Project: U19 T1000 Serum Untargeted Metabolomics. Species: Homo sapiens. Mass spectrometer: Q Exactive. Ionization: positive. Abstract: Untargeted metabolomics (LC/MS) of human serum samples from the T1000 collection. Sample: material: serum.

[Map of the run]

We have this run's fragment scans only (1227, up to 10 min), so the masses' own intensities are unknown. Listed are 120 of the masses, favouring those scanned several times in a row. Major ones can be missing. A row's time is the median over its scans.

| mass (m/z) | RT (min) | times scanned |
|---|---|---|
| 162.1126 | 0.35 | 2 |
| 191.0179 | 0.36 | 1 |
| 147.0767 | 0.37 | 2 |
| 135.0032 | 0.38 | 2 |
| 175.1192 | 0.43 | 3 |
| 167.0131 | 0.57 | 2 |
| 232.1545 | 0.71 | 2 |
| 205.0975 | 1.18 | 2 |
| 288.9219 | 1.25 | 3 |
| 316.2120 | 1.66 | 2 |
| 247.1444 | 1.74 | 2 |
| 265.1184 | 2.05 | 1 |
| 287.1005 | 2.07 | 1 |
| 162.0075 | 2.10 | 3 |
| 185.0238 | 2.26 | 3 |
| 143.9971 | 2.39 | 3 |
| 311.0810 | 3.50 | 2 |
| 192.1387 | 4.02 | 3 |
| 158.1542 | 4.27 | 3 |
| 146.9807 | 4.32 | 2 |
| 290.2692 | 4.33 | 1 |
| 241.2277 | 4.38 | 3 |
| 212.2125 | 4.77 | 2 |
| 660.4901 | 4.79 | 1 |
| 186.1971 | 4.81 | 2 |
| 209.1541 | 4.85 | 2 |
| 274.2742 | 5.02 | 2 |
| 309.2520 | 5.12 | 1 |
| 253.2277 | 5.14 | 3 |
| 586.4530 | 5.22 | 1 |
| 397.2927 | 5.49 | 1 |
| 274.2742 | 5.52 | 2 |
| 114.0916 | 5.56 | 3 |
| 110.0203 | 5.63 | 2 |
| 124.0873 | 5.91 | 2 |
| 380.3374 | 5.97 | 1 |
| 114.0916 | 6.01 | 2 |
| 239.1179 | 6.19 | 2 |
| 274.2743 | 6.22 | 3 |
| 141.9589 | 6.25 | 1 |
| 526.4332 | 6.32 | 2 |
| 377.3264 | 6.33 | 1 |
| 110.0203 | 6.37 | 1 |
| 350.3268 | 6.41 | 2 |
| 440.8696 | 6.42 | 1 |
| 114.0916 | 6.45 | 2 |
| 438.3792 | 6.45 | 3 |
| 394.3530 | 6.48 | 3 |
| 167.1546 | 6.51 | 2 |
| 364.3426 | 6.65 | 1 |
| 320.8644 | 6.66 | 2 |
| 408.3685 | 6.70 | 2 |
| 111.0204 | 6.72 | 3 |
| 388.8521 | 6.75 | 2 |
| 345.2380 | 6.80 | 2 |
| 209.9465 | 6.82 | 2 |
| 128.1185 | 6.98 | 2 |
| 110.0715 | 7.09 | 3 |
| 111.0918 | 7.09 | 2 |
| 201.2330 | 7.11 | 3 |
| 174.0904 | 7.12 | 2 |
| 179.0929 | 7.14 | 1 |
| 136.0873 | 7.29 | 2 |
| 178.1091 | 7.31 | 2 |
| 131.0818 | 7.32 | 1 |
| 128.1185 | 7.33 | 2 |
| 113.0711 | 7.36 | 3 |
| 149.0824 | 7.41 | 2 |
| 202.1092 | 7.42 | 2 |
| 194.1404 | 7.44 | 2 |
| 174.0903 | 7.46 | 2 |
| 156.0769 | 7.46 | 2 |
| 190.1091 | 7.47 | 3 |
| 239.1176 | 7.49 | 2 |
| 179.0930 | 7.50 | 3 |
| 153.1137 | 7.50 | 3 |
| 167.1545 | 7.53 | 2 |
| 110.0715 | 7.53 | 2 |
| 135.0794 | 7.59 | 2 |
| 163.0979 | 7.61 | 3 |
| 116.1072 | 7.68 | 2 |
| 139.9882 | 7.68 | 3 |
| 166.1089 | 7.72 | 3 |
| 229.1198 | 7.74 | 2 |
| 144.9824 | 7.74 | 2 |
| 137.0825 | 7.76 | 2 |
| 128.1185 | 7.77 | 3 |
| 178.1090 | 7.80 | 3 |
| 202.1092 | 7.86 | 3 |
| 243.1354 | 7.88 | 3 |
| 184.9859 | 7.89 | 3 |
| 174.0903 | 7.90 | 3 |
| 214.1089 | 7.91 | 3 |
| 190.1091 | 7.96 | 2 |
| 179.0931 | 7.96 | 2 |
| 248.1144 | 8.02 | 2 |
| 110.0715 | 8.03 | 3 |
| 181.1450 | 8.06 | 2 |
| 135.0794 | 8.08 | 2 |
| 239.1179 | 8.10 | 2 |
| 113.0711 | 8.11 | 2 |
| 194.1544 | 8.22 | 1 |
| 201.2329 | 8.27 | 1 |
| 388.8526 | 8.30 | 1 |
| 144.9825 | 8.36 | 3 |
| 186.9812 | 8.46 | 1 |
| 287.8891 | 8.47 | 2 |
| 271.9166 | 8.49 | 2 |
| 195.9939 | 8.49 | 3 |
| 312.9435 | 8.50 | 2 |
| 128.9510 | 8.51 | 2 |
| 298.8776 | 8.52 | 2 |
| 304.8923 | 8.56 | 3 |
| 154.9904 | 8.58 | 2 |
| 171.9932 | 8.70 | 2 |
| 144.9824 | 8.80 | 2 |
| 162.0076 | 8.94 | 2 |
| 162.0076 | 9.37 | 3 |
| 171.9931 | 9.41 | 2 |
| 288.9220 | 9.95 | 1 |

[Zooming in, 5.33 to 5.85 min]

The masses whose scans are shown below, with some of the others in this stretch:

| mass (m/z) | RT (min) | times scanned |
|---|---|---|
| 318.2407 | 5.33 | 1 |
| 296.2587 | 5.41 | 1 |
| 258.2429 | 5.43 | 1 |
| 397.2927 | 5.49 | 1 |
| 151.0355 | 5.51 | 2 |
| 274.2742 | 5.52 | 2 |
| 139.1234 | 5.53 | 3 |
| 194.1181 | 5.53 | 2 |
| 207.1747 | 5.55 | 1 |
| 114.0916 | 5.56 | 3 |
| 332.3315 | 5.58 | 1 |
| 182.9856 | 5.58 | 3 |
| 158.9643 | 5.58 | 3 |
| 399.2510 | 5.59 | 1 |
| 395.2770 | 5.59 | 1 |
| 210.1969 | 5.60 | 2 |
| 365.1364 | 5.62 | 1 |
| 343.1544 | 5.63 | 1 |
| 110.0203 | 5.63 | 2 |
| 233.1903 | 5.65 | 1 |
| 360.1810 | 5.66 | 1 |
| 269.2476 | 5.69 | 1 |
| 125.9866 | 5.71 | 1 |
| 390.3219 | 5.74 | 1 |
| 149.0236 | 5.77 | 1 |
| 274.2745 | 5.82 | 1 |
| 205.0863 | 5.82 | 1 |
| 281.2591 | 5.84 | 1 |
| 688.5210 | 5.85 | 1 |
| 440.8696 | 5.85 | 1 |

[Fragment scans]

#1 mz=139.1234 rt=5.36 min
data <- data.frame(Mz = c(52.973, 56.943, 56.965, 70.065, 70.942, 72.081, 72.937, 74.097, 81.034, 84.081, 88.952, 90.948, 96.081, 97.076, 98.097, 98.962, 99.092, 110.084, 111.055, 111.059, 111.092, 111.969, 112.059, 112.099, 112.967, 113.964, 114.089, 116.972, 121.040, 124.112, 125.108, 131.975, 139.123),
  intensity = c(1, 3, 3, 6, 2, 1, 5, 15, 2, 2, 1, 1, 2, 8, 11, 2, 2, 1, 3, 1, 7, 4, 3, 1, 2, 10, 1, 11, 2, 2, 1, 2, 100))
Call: Tentative composition C8H15N2+. A better scan would help confirm this.

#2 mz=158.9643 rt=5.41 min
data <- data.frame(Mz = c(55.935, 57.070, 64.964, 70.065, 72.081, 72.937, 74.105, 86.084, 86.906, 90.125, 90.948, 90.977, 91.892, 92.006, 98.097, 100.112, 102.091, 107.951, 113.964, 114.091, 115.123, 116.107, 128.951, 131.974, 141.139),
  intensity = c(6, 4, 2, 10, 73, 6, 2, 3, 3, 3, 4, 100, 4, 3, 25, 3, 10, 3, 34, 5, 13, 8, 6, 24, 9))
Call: Likely salt cluster ion. A better scan would help confirm this.

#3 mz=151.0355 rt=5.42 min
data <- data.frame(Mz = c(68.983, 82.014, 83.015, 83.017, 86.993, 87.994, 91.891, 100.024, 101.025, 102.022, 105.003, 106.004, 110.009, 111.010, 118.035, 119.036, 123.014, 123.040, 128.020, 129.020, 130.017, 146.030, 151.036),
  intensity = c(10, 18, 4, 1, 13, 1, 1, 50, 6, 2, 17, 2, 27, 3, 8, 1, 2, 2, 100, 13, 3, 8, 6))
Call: Likely magnesium adduct ion: MgC5H7N2O2+.

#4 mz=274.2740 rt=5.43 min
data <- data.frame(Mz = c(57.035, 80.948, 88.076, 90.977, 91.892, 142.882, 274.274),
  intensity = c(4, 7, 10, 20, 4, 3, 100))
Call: Composition C16H36NO2+; not identified further. A better scan would help confirm this.

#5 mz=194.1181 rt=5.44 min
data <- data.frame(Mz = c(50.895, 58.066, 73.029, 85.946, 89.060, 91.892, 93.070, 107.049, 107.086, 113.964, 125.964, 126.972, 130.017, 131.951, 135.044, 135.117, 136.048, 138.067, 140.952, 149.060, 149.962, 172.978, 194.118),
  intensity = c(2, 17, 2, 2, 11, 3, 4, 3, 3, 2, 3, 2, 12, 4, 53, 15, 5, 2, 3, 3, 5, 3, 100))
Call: Tentative composition C11H16NO2+.
Peak assignments: 58.066 = C3H8N+ | 93.070 = C7H9+ | 107.049 = C7H7O+ | 107.086 = C8H11+ | 135.044 = C8H7O2+ | 135.117 = C10H15+ | 149.060 = C9H9O2+ | 194.118 = C11H16NO2+ precursor
Candidates, with the chance of each: 34% (3-carboxyphenyl)methyl-trimethylazanium, C[N+](C)(C)Cc1cccc(C(=O)O)c1 as [M]+ | 12% (4-carboxyphenyl)methyl-trimethylazanium, C[N+](C)(C)Cc1ccc(C(=O)O)cc1 as [M]+ | 5% 1,3-Benzodioxolylbutanamine, CCC(N)Cc1ccc2c(c1)OCO2 as [M+H]+ | 49% other

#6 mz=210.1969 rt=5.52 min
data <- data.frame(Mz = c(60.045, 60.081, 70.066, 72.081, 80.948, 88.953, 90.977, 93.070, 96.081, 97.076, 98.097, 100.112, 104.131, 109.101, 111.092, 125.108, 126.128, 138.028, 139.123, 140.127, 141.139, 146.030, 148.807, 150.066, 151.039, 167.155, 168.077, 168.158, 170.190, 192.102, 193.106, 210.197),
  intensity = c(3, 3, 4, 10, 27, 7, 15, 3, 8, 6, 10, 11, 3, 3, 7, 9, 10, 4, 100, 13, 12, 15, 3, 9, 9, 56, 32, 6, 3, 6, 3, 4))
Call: Tentative composition C12H24N3+.
Peak assignments: 72.081 = C4H10N+ | 96.081 = C6H10N+ | 97.076 = C5H9N2+ | 98.097 = C6H12N+ | 100.112 = C6H14N+ | 111.092 = C6H11N2+ | 125.108 = C7H13N2+ | 126.128 = C8H16N+ | 139.123 = C8H15N2+ | 141.139 = C8H17N2+ | 167.155 = C10H19N2+ | 210.197 = C12H24N3+ precursor

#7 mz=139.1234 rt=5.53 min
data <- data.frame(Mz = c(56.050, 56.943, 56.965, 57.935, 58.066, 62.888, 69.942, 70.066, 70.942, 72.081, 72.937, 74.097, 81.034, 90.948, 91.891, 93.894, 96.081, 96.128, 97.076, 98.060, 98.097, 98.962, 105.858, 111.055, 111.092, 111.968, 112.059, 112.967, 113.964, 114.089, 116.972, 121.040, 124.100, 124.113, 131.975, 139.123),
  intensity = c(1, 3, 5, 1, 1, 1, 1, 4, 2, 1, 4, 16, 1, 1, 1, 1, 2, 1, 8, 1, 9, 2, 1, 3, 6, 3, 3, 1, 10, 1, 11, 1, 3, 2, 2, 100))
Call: Tentative composition C8H15N2+. A better scan would help confirm this.

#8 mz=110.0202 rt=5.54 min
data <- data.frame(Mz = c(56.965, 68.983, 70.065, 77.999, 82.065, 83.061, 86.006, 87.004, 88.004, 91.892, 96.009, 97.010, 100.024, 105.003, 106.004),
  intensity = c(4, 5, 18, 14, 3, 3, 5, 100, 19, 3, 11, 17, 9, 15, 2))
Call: Likely inorganic or metal-containing ion.

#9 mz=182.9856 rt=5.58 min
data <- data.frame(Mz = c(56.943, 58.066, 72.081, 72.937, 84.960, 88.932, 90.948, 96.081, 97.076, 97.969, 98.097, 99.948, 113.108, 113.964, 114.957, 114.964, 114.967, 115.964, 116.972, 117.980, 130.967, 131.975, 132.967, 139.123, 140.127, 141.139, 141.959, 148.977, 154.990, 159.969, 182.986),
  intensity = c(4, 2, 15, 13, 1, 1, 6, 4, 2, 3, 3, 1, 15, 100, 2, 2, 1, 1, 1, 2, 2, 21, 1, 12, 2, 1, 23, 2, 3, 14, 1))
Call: Likely inorganic or metal-containing ion.

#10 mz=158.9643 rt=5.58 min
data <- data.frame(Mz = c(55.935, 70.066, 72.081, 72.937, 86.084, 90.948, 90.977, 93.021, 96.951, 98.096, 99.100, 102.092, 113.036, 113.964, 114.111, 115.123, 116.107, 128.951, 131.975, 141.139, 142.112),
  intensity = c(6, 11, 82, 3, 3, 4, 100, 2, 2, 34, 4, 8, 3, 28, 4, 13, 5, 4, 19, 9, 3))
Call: Likely salt cluster ion. A better scan would help confirm this.

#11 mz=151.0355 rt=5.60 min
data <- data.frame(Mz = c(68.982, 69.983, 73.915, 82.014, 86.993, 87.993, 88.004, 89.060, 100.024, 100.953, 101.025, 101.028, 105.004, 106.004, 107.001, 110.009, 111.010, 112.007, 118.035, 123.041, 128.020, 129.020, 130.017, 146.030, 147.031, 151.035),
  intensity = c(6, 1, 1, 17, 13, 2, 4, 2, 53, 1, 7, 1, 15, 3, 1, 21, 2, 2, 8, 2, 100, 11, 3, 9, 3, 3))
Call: Likely magnesium adduct ion: MgC5H7N2O2+.

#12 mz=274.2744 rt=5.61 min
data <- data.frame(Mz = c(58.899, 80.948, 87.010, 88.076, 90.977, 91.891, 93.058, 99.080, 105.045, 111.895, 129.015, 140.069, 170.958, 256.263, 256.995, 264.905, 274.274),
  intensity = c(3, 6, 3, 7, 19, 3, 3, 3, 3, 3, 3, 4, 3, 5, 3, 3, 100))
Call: Tentative composition C16H36NO2+.

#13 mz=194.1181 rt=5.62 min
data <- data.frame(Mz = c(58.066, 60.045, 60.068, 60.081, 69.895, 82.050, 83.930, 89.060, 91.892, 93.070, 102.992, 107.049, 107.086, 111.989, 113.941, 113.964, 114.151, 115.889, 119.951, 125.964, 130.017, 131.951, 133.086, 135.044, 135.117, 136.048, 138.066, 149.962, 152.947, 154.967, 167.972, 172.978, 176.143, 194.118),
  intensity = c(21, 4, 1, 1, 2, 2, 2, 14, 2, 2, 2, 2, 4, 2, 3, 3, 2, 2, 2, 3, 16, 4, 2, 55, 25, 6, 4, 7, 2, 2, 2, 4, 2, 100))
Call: Tentative composition C11H16NO2+.
Peak assignments: 58.066 = C3H8N+ | 60.045 = C2H6NO+ | 93.070 = C7H9+ | 107.086 = C8H11+ | 135.044 = C8H7O2+ | 135.117 = C10H15+ | 194.118 = C11H16NO2+ precursor
Candidates, with the chance of each: 34% (3-carboxyphenyl)methyl-trimethylazanium, C[N+](C)(C)Cc1cccc(C(=O)O)c1 as [M]+ | 12% (4-carboxyphenyl)methyl-trimethylazanium, C[N+](C)(C)Cc1ccc(C(=O)O)cc1 as [M]+ | 5% 1,3-Benzodioxolylbutanamine, CCC(N)Cc1ccc2c(c1)OCO2 as [M+H]+ | 49% other

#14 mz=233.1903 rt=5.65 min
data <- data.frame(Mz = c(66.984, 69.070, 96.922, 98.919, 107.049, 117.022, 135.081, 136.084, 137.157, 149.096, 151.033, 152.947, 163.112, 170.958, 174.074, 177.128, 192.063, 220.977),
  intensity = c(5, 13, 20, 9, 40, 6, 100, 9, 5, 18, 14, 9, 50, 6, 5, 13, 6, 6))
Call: Composition C16H25O+; not identified further.
Peak assignments: 69.070 = C5H9+ | 107.049 = C7H7O+ | 135.081 = C9H11O+ | 149.096 = C10H13O+ | 163.112 = C11H15O+ | 177.128 = C12H17O+

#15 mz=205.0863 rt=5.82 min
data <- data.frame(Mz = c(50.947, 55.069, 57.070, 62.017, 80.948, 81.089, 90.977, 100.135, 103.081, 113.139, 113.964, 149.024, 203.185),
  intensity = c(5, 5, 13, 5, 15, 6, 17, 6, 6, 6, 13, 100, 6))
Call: Composition C12H13O3+; not identified further.
Peak assignments: 57.070 = C4H9+ | 149.024 = C8H5O3+
Candidates for C12H14O4 [M+H-H2O]+, with the chance of each: 29% Diethyl phthalate, CCOC(=O)c1ccccc1C(=O)OCC | 6% Monobutyl phthalate, CCCCOC(=O)c1ccccc1C(=O)O | 65% other

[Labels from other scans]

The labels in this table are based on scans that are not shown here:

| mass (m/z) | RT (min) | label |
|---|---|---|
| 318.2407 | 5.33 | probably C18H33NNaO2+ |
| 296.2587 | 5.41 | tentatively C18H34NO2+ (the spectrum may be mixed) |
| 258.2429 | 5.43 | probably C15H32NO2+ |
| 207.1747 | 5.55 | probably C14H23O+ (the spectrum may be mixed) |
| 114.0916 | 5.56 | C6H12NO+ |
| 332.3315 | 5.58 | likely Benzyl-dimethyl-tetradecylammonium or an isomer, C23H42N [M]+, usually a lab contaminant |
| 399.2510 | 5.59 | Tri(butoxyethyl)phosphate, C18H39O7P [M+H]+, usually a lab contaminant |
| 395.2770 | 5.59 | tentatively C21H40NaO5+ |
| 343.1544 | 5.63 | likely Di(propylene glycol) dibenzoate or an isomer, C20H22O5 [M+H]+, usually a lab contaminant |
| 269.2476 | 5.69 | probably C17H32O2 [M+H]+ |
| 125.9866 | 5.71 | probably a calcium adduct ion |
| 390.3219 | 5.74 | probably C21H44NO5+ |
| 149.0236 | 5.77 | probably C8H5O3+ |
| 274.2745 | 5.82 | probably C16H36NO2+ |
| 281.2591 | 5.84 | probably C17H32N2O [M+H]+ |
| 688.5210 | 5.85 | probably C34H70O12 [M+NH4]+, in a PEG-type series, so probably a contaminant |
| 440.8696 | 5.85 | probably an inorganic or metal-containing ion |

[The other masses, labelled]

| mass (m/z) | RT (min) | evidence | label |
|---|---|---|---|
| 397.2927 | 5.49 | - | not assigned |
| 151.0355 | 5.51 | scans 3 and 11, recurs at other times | probably a magnesium adduct ion (perhaps background, or a peak's tail) |
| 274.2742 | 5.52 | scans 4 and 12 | probably C16H36NO2+ |
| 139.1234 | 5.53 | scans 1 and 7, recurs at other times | tentatively C8H15N2+ (perhaps background, or a peak's tail) |
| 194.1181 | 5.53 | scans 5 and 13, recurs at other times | tentatively C11H16NO2+ (perhaps background, or a peak's tail) |
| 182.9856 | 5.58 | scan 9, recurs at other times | probably an inorganic or metal-containing ion (perhaps background, or a peak's tail) |
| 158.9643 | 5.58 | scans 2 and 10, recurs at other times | probably a salt cluster ion (perhaps background, or a peak's tail) |
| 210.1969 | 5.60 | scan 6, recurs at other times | tentatively C12H24N3+ (perhaps background, or a peak's tail) |
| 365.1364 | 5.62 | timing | probably [M+Na]+ of the molecule that gives 343.1544 (likely Di(propylene glycol) dibenzoate or an isomer), usually a lab contaminant |
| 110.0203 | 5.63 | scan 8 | probably an inorganic or metal-containing ion |
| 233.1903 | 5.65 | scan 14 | C16H25O+ |
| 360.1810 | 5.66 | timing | probably [M+NH4]+ of the molecule that gives 343.1544 (likely Di(propylene glycol) dibenzoate or an isomer), usually a lab contaminant |
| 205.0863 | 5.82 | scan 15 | C12H13O3+ |

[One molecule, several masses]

- At 5.63 min, 3 masses probably come from one molecule, likely Di(propylene glycol) dibenzoate or an isomer (C20H22O5), usually a lab contaminant: 343.1544 [M+H]+, 365.1364 [M+Na]+ and 360.1810 [M+NH4]+.